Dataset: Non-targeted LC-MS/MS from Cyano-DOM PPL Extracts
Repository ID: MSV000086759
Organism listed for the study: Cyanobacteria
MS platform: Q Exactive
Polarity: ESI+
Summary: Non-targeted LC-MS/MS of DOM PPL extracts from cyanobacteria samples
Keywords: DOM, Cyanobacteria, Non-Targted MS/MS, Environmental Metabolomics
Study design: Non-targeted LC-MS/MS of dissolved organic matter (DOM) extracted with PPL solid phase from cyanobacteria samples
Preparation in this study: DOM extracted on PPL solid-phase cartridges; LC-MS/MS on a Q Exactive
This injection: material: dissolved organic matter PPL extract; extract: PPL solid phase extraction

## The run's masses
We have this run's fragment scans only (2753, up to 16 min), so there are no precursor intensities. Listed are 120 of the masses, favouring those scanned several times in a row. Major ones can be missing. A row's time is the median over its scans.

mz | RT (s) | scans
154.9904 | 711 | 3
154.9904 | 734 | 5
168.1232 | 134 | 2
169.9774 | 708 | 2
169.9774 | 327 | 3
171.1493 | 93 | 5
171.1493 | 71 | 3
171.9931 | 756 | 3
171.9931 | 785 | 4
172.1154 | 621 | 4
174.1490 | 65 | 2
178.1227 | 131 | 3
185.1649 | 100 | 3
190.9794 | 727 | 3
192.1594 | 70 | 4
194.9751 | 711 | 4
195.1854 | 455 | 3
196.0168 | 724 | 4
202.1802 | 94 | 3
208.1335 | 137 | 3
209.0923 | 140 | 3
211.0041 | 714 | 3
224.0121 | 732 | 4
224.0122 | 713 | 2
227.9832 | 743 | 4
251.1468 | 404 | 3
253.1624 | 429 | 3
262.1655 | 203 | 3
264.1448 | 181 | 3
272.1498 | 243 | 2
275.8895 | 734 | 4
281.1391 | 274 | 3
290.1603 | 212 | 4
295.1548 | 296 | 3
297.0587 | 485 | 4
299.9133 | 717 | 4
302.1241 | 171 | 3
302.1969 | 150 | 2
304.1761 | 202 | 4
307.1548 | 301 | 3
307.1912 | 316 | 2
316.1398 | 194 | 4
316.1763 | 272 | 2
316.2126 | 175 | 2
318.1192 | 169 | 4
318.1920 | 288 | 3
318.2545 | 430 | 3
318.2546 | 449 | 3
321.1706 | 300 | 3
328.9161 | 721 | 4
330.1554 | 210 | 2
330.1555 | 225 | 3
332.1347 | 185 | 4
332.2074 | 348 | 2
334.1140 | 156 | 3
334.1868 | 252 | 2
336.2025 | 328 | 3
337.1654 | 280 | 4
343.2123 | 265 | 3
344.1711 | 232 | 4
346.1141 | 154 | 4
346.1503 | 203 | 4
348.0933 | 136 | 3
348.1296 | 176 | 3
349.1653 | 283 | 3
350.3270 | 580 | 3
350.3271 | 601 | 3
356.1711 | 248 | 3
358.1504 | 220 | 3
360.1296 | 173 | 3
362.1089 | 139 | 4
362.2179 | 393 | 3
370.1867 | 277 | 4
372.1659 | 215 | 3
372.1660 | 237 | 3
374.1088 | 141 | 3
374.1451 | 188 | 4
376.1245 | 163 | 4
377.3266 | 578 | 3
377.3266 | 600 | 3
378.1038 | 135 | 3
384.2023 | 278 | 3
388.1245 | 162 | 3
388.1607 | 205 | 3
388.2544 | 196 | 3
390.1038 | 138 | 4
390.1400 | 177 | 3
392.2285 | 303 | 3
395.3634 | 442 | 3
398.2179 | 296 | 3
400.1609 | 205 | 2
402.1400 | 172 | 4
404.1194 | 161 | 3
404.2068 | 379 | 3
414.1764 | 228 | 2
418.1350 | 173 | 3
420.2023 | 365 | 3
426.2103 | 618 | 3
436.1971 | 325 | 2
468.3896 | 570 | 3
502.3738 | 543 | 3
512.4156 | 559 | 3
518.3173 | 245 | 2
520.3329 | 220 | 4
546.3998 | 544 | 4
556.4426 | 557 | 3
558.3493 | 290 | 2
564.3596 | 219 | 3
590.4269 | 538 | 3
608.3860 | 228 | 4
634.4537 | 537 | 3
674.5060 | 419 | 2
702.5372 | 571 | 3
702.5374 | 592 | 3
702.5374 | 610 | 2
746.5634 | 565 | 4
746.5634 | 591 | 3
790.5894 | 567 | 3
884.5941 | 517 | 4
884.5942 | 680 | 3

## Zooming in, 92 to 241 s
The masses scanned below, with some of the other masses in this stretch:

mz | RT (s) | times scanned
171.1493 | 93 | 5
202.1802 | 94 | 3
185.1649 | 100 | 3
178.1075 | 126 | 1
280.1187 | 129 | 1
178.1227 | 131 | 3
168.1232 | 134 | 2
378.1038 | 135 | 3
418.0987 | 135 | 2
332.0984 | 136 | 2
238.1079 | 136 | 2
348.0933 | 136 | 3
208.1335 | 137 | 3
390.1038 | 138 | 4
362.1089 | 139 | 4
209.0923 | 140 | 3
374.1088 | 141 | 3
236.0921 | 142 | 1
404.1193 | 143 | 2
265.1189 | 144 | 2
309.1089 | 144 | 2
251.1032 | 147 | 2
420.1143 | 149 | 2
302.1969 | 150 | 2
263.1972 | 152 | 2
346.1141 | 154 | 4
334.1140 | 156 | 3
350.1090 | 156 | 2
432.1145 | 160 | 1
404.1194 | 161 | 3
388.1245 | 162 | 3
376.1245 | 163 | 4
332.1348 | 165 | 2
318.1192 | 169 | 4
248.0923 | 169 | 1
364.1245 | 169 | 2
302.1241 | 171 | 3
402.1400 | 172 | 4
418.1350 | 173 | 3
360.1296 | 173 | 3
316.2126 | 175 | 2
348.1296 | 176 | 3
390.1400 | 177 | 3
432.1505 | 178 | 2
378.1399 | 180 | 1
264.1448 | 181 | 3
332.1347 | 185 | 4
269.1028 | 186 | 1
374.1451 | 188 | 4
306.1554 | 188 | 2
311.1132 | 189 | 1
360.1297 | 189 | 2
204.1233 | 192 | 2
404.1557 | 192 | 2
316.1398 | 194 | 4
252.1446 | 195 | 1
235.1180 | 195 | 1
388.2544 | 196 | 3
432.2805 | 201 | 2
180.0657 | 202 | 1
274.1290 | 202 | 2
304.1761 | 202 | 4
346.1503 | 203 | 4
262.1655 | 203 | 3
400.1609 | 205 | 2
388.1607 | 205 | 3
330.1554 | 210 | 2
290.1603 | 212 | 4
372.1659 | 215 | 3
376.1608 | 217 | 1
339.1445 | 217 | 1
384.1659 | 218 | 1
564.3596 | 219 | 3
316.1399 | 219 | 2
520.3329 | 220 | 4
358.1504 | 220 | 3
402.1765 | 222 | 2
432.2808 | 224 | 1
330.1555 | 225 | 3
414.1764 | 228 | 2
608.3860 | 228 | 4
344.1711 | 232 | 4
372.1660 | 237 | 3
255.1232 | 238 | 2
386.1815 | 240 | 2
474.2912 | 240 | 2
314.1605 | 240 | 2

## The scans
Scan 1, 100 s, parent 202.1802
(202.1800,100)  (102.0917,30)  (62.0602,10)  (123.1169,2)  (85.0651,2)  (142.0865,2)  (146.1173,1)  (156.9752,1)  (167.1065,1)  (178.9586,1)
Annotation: Formula C11H23NO2, ion [M+H]+. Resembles 4-Hydroxy-1-(2-hydroxyethyl)-2,2,6,6-tetramethylpiperidine (CC1(C)CC(O)CC(C)(C)N1CCO) but not peak for peak; possibly an isomer.
Peak assignments: m/z 202.1800 C11H24NO2+ (precursor) | m/z 146.1173 C7H16NO2+ loss of C4H8 | m/z 123.1169 C9H15+ | m/z 102.0917 C5H12NO+ | m/z 85.0651 C5H9O+ | m/z 62.0602 C2H8NO+

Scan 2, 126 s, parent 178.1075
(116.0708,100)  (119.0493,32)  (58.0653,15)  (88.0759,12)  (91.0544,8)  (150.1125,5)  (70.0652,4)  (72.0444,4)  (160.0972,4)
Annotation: Likely formula C7H15NO4 ([M+H]+, ion C7H16NO4+).
Structure candidates for C7H15NO4 [M+H]+, most likely first: 2-(2-hydroxyethoxy)ethyl (2S)-2-aminopropanoate, CC(N)C(=O)OCCOCCO, p=0.06 | 2-[2-(2-hydroxyethoxy)ethylamino]propanoic acid, CC(NCCOCCO)C(=O)O, p=0.04 | other, p=0.90
Peak assignments: m/z 150.1125 C6H16NO3+ loss of CO | m/z 116.0708 C5H10NO2+ loss of C2H6O2 | m/z 88.0759 C4H10NO+ loss of C3H6O3 | m/z 70.0652 C4H8N+ | m/z 58.0653 C3H8N+

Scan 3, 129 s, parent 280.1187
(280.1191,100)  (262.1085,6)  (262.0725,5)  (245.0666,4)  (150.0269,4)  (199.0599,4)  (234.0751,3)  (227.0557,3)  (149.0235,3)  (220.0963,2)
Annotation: Composition C14H18NO5+; not identified further.
Peak assignments: m/z 280.1191 C14H18NO5+ (precursor) | m/z 262.1085 C14H16NO4+ loss of H2O | m/z 234.0751 C12H12NO4+ loss of C2H6O | m/z 220.0963 C12H14NO3+ loss of C2H4O2 | m/z 199.0599 C9H11O5+ loss of C5H7N | m/z 149.0235 C8H5O3+

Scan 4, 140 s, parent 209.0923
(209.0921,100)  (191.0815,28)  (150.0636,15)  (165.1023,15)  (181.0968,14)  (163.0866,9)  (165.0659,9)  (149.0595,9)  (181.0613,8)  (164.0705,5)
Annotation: Likely formula C10H12N2O3 ([M+H]+, ion C10H13N2O3+).
Structure candidates, most likely first: Porphobilinogen, NCc1[nH]cc(CCC(=O)O)c1CC(=O)O as [M+H-H2O]+, p=0.13 | 3-(2-butyl-5-oxoimidazol-4-yl)prop-2-enoic acid, CCCCC1=NC(=O)C(C=CC(=O)O)=N1 as [M+H]+, p=0.03 | other, p=0.84
Peak assignments: m/z 209.0921 C10H13N2O3+ (precursor) | m/z 191.0815 C10H11N2O2+ loss of H2O | m/z 181.0968 C9H13N2O2+ loss of CO | m/z 181.0613 C8H9N2O3+ loss of C2H4 | m/z 165.1023 C9H13N2O+ loss of CO2 | m/z 165.0659 C8H9N2O2+ loss of C2H4O | m/z 164.0705 C9H10NO2+ loss of CH3NO | m/z 163.0866 C9H11N2O+ loss of CH2O2 | m/z 149.0595 C9H9O2+ loss of CH4N2O

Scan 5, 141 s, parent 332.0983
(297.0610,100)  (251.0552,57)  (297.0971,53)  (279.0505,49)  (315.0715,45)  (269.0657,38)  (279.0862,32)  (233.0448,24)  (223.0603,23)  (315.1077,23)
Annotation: Composition C13H18NO9+; not identified further.
Peak assignments: m/z 315.0715 C13H15O9+ loss of NH3 | m/z 297.0610 C13H13O8+ loss of H2O + NH3 | m/z 279.0505 C13H11O7+ loss of 2 H2O + NH3 | m/z 269.0657 C12H13O7+ loss of CH5NO2 | m/z 251.0552 C12H11O6+ | m/z 233.0448 C12H9O5+ | m/z 223.0603 C11H11O5+

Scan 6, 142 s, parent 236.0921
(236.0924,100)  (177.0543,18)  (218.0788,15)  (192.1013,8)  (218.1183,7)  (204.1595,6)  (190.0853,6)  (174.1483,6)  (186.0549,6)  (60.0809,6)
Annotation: Composition C12H14NO4+; not identified further.
Peak assignments: m/z 236.0924 C12H14NO4+ (precursor) | m/z 192.1013 C11H14NO2+ loss of CO2 | m/z 190.0853 C11H12NO2+ loss of CH2O2 | m/z 186.0549 C11H8NO2+ | m/z 177.0543 C10H9O3+ loss of C2H5NO

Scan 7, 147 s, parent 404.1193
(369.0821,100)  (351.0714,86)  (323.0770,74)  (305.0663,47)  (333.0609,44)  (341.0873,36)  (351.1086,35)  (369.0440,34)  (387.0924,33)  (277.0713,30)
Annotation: Reads as metal adduct ion.

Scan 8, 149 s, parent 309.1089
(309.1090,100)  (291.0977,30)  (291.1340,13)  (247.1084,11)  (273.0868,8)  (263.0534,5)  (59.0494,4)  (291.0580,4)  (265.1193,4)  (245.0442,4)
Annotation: Likely formula C14H16N2O6 ([M+H]+, ion C14H17N2O6+).
Peak assignments: m/z 309.1090 C14H17N2O6+ (precursor) | m/z 291.0977 C14H15N2O5+ loss of H2O | m/z 273.0868 C14H13N2O4+ loss of 2 H2O | m/z 265.1193 C13H17N2O4+ loss of CO2 | m/z 263.0534 C13H11O6+ loss of CH6N2 | m/z 247.1084 C13H15N2O3+ loss of CH2O3 | m/z 245.0442 C13H9O5+ | m/z 59.0494 C3H7O+

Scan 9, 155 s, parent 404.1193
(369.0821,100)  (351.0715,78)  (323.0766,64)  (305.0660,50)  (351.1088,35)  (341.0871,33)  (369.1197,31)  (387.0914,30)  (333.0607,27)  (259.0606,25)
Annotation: Reads as metal adduct ion.

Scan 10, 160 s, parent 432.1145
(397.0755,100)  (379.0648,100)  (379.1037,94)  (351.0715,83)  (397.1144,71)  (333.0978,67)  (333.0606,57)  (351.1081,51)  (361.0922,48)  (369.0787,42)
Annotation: Likely formula C17H18O12 ([M+NH4]+, ion C17H22NO12+).
Peak assignments: m/z 397.0755 C17H17O11+ loss of H2O + NH3 | m/z 379.0648 C17H15O10+ loss of 2 H2O + NH3 | m/z 351.0715 C16H15O9+ | m/z 333.0606 C16H13O8+

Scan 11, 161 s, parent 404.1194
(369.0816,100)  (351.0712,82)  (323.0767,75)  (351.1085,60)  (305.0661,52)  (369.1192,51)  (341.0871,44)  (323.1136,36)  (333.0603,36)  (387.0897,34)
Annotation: Likely formula C16H18O11 ([M+NH4]+, ion C16H22NO11+).
Peak assignments: m/z 387.0897 C16H19O11+ loss of NH3 | m/z 369.0816 C16H17O10+ loss of H2O + NH3 | m/z 351.0712 C16H15O9+ loss of 2 H2O + NH3 | m/z 341.0871 C15H17O9+ loss of CH5NO2 | m/z 333.0603 C16H13O8+ | m/z 323.0767 C15H15O8+ | m/z 305.0661 C15H13O7+

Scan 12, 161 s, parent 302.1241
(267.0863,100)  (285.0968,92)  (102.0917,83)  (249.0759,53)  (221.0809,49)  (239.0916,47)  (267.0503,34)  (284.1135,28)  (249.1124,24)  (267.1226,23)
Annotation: Ion formula probably C13H20NO7+.
Peak assignments: m/z 285.0968 C13H17O7+ loss of NH3 | m/z 284.1135 C13H18NO6+ loss of H2O | m/z 267.0863 C13H15O6+ loss of H2O + NH3 | m/z 249.0759 C13H13O5+ loss of 2 H2O + NH3 | m/z 239.0916 C12H15O5+ loss of CH5NO2 | m/z 221.0809 C12H13O4+

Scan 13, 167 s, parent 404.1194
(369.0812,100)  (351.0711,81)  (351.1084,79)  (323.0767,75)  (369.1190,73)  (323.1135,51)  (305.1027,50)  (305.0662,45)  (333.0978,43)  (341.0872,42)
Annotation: Likely formula C16H18O11 ([M+NH4]+, ion C16H22NO11+).
Peak assignments: m/z 369.0812 C16H17O10+ loss of H2O + NH3 | m/z 351.0711 C16H15O9+ loss of 2 H2O + NH3 | m/z 341.0872 C15H17O9+ loss of CH5NO2 | m/z 323.0767 C15H15O8+ | m/z 305.0662 C15H13O7+

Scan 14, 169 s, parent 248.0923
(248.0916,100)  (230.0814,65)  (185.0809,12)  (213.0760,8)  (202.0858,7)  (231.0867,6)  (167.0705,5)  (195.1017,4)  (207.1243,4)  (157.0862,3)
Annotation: Likely formula C13H13NO4 ([M+H]+, ion C13H14NO4+).
Peak assignments: m/z 248.0916 C13H14NO4+ (precursor) | m/z 230.0814 C13H12NO3+ loss of H2O | m/z 202.0858 C12H12NO2+ loss of CH2O2 | m/z 167.0705 C9H11O3+ loss of C4H3NO

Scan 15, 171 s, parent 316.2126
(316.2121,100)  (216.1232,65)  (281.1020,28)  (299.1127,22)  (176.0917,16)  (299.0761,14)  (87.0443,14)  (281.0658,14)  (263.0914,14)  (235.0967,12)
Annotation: Ion formula probably C16H30NO5+.

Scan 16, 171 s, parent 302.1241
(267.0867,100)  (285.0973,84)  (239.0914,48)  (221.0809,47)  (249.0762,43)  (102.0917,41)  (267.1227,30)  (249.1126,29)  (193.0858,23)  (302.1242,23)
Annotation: Ion formula probably C13H20NO7+.
Peak assignments: m/z 302.1242 C13H20NO7+ (precursor) | m/z 285.0973 C13H17O7+ loss of NH3 | m/z 267.0867 C13H15O6+ loss of H2O + NH3 | m/z 249.0762 C13H13O5+ loss of 2 H2O + NH3 | m/z 239.0914 C12H15O5+ loss of CH5NO2 | m/z 221.0809 C12H13O4+ | m/z 193.0858 C11H13O3+

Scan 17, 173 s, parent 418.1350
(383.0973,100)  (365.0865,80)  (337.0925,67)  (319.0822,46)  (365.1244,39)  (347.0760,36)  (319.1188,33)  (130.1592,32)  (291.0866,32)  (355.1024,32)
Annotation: Ion formula probably C17H24NO11+.
Peak assignments: m/z 383.0973 C17H19O10+ loss of H2O + NH3 | m/z 365.0865 C17H17O9+ loss of 2 H2O + NH3 | m/z 355.1024 C16H19O9+ loss of CH5NO2 | m/z 347.0760 C17H15O8+ | m/z 337.0925 C16H17O8+ | m/z 319.0822 C16H15O7+ | m/z 291.0866 C15H15O6+

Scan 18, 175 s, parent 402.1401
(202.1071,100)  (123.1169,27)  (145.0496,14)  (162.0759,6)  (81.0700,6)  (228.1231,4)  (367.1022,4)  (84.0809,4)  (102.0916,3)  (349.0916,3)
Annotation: Ion formula probably C17H24NO10+.
Peak assignments: m/z 367.1022 C17H19O9+ loss of H2O + NH3 | m/z 228.1231 C11H18NO4+ | m/z 202.1071 C9H16NO4+ | m/z 162.0759 C6H12NO4+ | m/z 145.0496 C6H9O4+ | m/z 123.1169 C9H15+ | m/z 81.0700 C6H9+

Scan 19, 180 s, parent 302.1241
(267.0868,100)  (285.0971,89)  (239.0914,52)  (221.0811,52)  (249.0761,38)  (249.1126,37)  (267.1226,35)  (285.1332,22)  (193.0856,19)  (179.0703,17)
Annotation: Ion formula probably C13H20NO7+.
Peak assignments: m/z 285.0971 C13H17O7+ loss of NH3 | m/z 267.0868 C13H15O6+ loss of H2O + NH3 | m/z 249.0761 C13H13O5+ loss of 2 H2O + NH3 | m/z 239.0914 C12H15O5+ loss of CH5NO2 | m/z 221.0811 C12H13O4+ | m/z 193.0856 C11H13O3+ | m/z 179.0703 C10H11O3+

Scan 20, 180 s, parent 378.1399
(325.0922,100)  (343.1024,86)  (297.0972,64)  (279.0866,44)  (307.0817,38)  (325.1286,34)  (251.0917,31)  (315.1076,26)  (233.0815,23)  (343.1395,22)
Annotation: Likely formula C15H20O10 ([M+NH4]+, ion C15H24NO10+).
Peak assignments: m/z 343.1024 C15H19O9+ loss of H2O + NH3 | m/z 325.0922 C15H17O8+ loss of 2 H2O + NH3 | m/z 315.1076 C14H19O8+ loss of CH5NO2 | m/z 307.0817 C15H15O7+ | m/z 297.0972 C14H17O7+ | m/z 279.0866 C14H15O6+ | m/z 251.0917 C13H15O5+ | m/z 233.0815 C13H13O4+

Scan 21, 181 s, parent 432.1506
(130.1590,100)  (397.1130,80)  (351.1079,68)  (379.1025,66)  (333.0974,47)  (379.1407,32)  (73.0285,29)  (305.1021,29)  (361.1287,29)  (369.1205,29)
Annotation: Ion formula probably C19H22N5O7+.
Peak assignments: m/z 397.1130 C19H17N4O6+ loss of H2O + NH3 | m/z 379.1025 C19H15N4O5+ loss of 2 H2O + NH3 | m/z 369.1205 C18H17N4O5+ loss of CH5NO2 | m/z 351.1079 C18H15N4O4+ | m/z 73.0285 C3H5O2+

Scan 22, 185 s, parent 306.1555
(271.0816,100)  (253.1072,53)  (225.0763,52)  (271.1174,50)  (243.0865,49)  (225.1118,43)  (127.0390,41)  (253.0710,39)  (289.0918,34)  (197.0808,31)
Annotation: Likely formula C13H20O7 ([M+NH4]+, ion C13H24NO7+).
Peak assignments: m/z 271.1174 C13H19O6+ loss of H2O + NH3 | m/z 253.1072 C13H17O5+ loss of 2 H2O + NH3 | m/z 243.0865 C11H15O6+ | m/z 225.1118 C12H17O4+ | m/z 225.0763 C11H13O5+ | m/z 197.0808 C10H13O4+ | m/z 127.0390 C6H7O3+

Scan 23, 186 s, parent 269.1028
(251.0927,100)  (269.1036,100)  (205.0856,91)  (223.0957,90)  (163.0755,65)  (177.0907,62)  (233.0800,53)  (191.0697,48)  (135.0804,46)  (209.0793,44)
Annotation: Composition C13H17O6+; not identified further.
Peak assignments: m/z 269.1036 C13H17O6+ (precursor) | m/z 251.0927 C13H15O5+ loss of H2O | m/z 233.0800 C13H13O4+ loss of 2 H2O | m/z 223.0957 C12H15O4+ loss of CH2O2 | m/z 209.0793 C11H13O4+ loss of C2H4O2 | m/z 205.0856 C12H13O3+ loss of CH2O2 + H2O | m/z 191.0697 C11H11O3+ loss of C2H6O3 | m/z 177.0907 C11H13O2+ loss of C2H4O4 | m/z 163.0755 C10H11O2+ | m/z 135.0804 C9H11O+

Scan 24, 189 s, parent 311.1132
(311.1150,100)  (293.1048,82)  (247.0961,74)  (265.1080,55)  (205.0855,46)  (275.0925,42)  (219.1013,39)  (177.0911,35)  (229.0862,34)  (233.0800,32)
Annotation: Comes out with scan 22, and the two masses fit one molecule, C13H20O7, as [M+NH4]+ there and [M+Na]+ here. Going by this scan only: Likely formula C15H18O7 ([M+H]+, ion C15H19O7+).
Peak assignments: m/z 311.1150 C15H19O7+ (precursor) | m/z 275.0925 C15H15O5+ loss of 2 H2O | m/z 265.1080 C14H17O5+ loss of CH2O2 | m/z 247.0961 C14H15O4+ loss of CH2O2 + H2O | m/z 233.0800 C13H13O4+ loss of C2H6O3 | m/z 229.0862 C14H13O3+ | m/z 219.1013 C13H15O3+ loss of C2H4O4 | m/z 205.0855 C12H13O3+ | m/z 177.0911 C11H13O2+

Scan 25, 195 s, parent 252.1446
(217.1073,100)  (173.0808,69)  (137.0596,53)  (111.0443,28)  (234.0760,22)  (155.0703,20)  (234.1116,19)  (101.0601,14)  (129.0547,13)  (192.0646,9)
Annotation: [M+NH4]+ of C10H18O6; best candidate, uncertain: 6-[2-(2-hydroxyethoxy)ethoxy]-6-oxohexanoic acid, O=C(O)CCCCC(=O)OCCOCCO.
Structure candidates for C10H18O6 [M+NH4]+, most likely first: 6-[2-(2-hydroxyethoxy)ethoxy]-6-oxohexanoic acid, O=C(O)CCCCC(=O)OCCOCCO, p=0.59 | bis(2-hydroxyethyl) hexanedioate, O=C(CCCCC(=O)OCCO)OCCO, p=0.15 | other, p=0.26
Peak assignments: m/z 217.1073 C10H17O5+ loss of H2O + NH3 | m/z 173.0808 C8H13O4+ | m/z 155.0703 C8H11O3+ | m/z 137.0596 C8H9O2+ | m/z 129.0547 C6H9O3+ | m/z 111.0443 C6H7O2+ | m/z 101.0601 C5H9O2+

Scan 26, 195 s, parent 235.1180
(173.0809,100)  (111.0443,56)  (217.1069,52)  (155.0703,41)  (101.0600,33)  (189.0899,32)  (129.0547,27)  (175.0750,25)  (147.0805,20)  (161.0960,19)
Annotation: Elutes with scan 25, and together they fit one molecule, C10H18O6, as [M+NH4]+ there and [M+H]+ here. That would make the ion C10H19O6+.
Structure candidates for C10H18O6 [M+H]+, most likely first: 6-[2-(2-hydroxyethoxy)ethoxy]-6-oxohexanoic acid, O=C(O)CCCCC(=O)OCCOCCO, p=0.10 | bis(2-hydroxyethyl) hexanedioate, O=C(CCCCC(=O)OCCO)OCCO, p=0.04 | other, p=0.86
Peak assignments: m/z 217.1069 C10H17O5+ loss of H2O | m/z 173.0809 C8H13O4+ loss of C2H6O2 | m/z 155.0703 C8H11O3+ | m/z 129.0547 C6H9O3+ | m/z 111.0443 C6H7O2+ | m/z 101.0600 C5H9O2+

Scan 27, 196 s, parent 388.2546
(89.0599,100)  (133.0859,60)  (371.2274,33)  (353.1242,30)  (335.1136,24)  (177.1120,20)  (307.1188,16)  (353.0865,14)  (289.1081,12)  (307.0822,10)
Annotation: [M+NH4]+ of C16H34O9; best candidate, uncertain: Octaethylene glycol, OCCOCCOCCOCCOCCOCCOCCOCCO. Likely class: Organooxygen compounds.
Structure candidates for C16H34O9 [M+NH4]+, most likely first: Octaethylene glycol, OCCOCCOCCOCCOCCOCCOCCOCCO, p=0.60 | other, p=0.40
Peak assignments: m/z 371.2274 C16H35O9+ loss of NH3 | m/z 177.1120 C8H17O4+ | m/z 133.0859 C6H13O3+ | m/z 89.0599 C4H9O2+

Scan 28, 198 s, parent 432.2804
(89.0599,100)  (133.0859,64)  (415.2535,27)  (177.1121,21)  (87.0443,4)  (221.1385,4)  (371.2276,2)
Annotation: [M+NH4]+ of C18H38O10, probably Nonaethylene glycol, OCCOCCOCCOCCOCCOCCOCCOCCOCCO. Likely class: Organooxygen compounds.
Structure candidates for C18H38O10 [M+NH4]+, most likely first: Nonaethylene glycol, OCCOCCOCCOCCOCCOCCOCCOCCOCCO, p=0.88 | other, p=0.12
Peak assignments: m/z 415.2535 C18H39O10+ loss of NH3 | m/z 221.1385 C10H21O5+ | m/z 177.1121 C8H17O4+ | m/z 133.0859 C6H13O3+ | m/z 89.0599 C4H9O2+ | m/z 87.0443 C4H7O2+

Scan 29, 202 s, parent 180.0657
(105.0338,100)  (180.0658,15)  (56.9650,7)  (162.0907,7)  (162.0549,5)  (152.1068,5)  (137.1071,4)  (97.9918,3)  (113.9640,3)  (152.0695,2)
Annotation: Composition C9H10NO3+; not identified further. Likely class: Benzene and substituted derivatives.
Peak assignments: m/z 180.0658 C9H10NO3+ (precursor) | m/z 162.0549 C9H8NO2+ loss of H2O | m/z 105.0338 C7H5O+ loss of C2H5NO2

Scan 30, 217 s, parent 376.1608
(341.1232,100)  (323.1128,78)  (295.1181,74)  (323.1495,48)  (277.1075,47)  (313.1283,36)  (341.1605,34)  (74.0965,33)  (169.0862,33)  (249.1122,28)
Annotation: Composition C16H26NO9+; not identified further.
Peak assignments: m/z 341.1232 C16H21O8+ loss of H2O + NH3 | m/z 323.1128 C16H19O7+ loss of 2 H2O + NH3 | m/z 313.1283 C15H21O7+ loss of CH5NO2 | m/z 295.1181 C15H19O6+ | m/z 277.1075 C15H17O5+ | m/z 249.1122 C14H17O4+ | m/z 169.0862 C9H13O3+

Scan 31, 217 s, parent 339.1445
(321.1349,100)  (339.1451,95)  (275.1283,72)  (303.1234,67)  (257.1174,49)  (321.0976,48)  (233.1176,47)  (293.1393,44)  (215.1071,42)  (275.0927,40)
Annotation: Likely formula C17H22O7 ([M+H]+, ion C17H23O7+).
Peak assignments: m/z 339.1451 C17H23O7+ (precursor) | m/z 321.1349 C17H21O6+ loss of H2O | m/z 303.1234 C17H19O5+ loss of 2 H2O | m/z 293.1393 C16H21O5+ loss of CH2O2 | m/z 275.1283 C16H19O4+ loss of CH2O2 + H2O | m/z 275.0927 C15H15O5+ | m/z 257.1174 C16H17O3+ | m/z 233.1176 C14H17O3+ | m/z 215.1071 C14H15O2+

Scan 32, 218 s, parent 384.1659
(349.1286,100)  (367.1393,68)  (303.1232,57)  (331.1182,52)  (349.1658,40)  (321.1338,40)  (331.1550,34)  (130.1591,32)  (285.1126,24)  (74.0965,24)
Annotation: Composition C18H26NO8+; not identified further.
Peak assignments: m/z 367.1393 C18H23O8+ loss of NH3 | m/z 349.1286 C18H21O7+ loss of H2O + NH3 | m/z 331.1182 C18H19O6+ loss of 2 H2O + NH3 | m/z 321.1338 C17H21O6+ loss of CH5NO2 | m/z 303.1232 C17H19O5+ | m/z 285.1126 C17H17O4+

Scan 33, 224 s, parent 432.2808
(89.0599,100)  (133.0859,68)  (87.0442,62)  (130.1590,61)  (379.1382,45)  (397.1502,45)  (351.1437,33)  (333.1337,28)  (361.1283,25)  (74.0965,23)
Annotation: Ion formula probably C18H42NO10+.
Peak assignments: m/z 133.0859 C6H13O3+ | m/z 130.1590 C8H20N+ | m/z 89.0599 C4H9O2+ | m/z 87.0442 C4H7O2+ | m/z 74.0965 C4H12N+

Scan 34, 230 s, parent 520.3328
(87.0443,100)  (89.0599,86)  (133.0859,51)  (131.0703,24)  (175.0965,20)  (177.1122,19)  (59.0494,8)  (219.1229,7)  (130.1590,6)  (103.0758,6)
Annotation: Composition C22H50NO12+; not identified further. Likely class: Organooxygen compounds.
Peak assignments: m/z 219.1229 C10H19O5+ | m/z 177.1122 C8H17O4+ | m/z 175.0965 C8H15O4+ | m/z 133.0859 C6H13O3+ | m/z 131.0703 C6H11O3+ | m/z 103.0758 C5H11O2+ | m/z 89.0599 C4H9O2+ | m/z 87.0443 C4H7O2+ | m/z 59.0494 C3H7O+

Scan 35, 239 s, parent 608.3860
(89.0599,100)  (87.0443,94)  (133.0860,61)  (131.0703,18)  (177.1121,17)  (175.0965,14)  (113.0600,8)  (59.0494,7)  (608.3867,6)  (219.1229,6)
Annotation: Tentative: HO-PEG13-OH (C26H54O14, [M+NH4]+), OCCOCCOCCOCCOCCOCCOCCOCCOCCOCCOCCOCCOCCO, or a close isomer.
Peak assignments: m/z 608.3867 C26H58NO14+ (precursor) | m/z 219.1229 C10H19O5+ | m/z 177.1121 C8H17O4+ | m/z 133.0860 C6H13O3+ | m/z 89.0599 C4H9O2+ | m/z 87.0443 C4H7O2+

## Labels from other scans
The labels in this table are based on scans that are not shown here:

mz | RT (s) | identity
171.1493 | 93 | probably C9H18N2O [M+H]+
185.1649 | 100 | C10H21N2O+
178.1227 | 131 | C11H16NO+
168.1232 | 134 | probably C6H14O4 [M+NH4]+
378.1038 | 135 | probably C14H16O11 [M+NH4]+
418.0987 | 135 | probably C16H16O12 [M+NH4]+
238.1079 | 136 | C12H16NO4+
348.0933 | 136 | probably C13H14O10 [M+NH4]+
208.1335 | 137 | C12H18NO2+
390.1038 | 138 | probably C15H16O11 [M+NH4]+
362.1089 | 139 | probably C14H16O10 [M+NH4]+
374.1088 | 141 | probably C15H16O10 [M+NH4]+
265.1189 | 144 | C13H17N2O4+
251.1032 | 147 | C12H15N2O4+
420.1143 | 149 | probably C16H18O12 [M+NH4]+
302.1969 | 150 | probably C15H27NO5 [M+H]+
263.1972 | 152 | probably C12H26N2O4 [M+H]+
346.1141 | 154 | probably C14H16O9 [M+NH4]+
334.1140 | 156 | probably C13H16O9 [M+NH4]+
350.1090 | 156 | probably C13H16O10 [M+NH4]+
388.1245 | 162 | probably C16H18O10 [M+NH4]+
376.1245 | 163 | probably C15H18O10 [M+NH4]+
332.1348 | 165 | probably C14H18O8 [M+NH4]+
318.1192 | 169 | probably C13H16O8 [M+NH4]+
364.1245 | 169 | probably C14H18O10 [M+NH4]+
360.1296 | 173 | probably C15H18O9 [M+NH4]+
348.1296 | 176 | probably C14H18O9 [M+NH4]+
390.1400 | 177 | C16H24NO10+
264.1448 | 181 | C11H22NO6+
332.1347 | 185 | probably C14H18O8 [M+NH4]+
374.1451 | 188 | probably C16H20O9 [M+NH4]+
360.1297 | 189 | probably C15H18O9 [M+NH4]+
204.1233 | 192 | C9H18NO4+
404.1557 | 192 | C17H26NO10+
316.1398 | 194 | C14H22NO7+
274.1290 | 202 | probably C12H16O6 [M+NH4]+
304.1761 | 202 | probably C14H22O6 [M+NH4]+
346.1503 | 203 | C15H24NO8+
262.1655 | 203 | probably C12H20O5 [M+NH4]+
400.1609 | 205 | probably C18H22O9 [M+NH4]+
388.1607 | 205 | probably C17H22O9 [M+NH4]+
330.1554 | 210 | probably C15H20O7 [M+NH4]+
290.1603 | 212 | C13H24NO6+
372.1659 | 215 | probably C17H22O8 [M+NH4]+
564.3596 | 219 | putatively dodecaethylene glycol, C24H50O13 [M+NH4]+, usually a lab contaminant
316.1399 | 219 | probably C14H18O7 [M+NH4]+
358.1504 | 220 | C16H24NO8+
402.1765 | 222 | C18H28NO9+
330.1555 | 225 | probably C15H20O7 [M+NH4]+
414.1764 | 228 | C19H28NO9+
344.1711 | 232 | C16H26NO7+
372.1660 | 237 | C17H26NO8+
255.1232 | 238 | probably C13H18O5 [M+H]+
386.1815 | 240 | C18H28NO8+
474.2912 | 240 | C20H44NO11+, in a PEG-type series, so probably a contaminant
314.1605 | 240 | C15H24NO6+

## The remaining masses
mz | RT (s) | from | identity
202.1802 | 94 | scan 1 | tentatively 4-Hydroxy-1-(2-hydroxyethyl)-2,2,6,6-tetramethylpiperidine or an isomer, C11H23NO2 [M+H]+, usually a lab contaminant
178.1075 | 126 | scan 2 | probably C7H15NO4 [M+H]+
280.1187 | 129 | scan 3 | C14H18NO5+
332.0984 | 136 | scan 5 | C13H18NO9+
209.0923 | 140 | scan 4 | probably C10H12N2O3 [M+H]+
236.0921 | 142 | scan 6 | C12H14NO4+
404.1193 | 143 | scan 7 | probably a metal adduct ion
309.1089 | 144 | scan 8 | probably C14H16N2O6 [M+H]+
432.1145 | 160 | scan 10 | probably C17H18O12 [M+NH4]+
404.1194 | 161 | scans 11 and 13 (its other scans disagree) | probably C16H18O11 [M+NH4]+
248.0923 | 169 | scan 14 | probably C13H13NO4 [M+H]+
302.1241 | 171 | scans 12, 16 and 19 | tentatively C13H20NO7+
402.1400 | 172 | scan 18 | tentatively C17H24NO10+
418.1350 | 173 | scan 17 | tentatively C17H24NO11+
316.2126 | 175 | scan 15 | tentatively C16H30NO5+
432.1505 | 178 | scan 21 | tentatively C19H22N5O7+
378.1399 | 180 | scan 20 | probably C15H20O10 [M+NH4]+
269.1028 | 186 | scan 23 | C13H17O6+
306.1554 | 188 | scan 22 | probably C13H20O7 [M+NH4]+
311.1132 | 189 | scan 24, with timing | probably C15H18O7 [M+H]+, though it may just be [M+Na]+ of the molecule that gives 306.1554 (C13H20O7)
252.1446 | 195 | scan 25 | tentatively 6-[2-(2-hydroxyethoxy)ethoxy]-6-oxohexanoic acid, C10H18O6 [M+NH4]+, usually a lab contaminant
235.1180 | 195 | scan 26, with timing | probably [M+H]+ of the molecule that gives 252.1446 (C10H18O6), usually a lab contaminant
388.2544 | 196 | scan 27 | tentatively Octaethylene glycol, C16H34O9 [M+NH4]+, usually a lab contaminant
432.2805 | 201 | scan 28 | likely Nonaethylene glycol, C18H38O10 [M+NH4]+, usually a lab contaminant
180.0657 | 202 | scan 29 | C9H10NO3+
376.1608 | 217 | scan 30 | C16H26NO9+
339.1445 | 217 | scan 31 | probably C17H22O7 [M+H]+
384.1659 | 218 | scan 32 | C18H26NO8+
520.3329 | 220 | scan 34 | C22H50NO12+, in a PEG-type series, so probably a contaminant
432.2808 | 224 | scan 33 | tentatively C18H42NO10+, in a PEG-type series, so probably a contaminant
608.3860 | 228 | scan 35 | tentatively HO-PEG13-OH or an isomer, C26H54O14 [M+NH4]+, usually a lab contaminant

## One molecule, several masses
- At 195 s, 2 masses probably come from one molecule, tentatively 6-[2-(2-hydroxyethoxy)ethoxy]-6-oxohexanoic acid (C10H18O6), usually a lab contaminant: 252.1446 [M+NH4]+ and 235.1180 [M+H]+.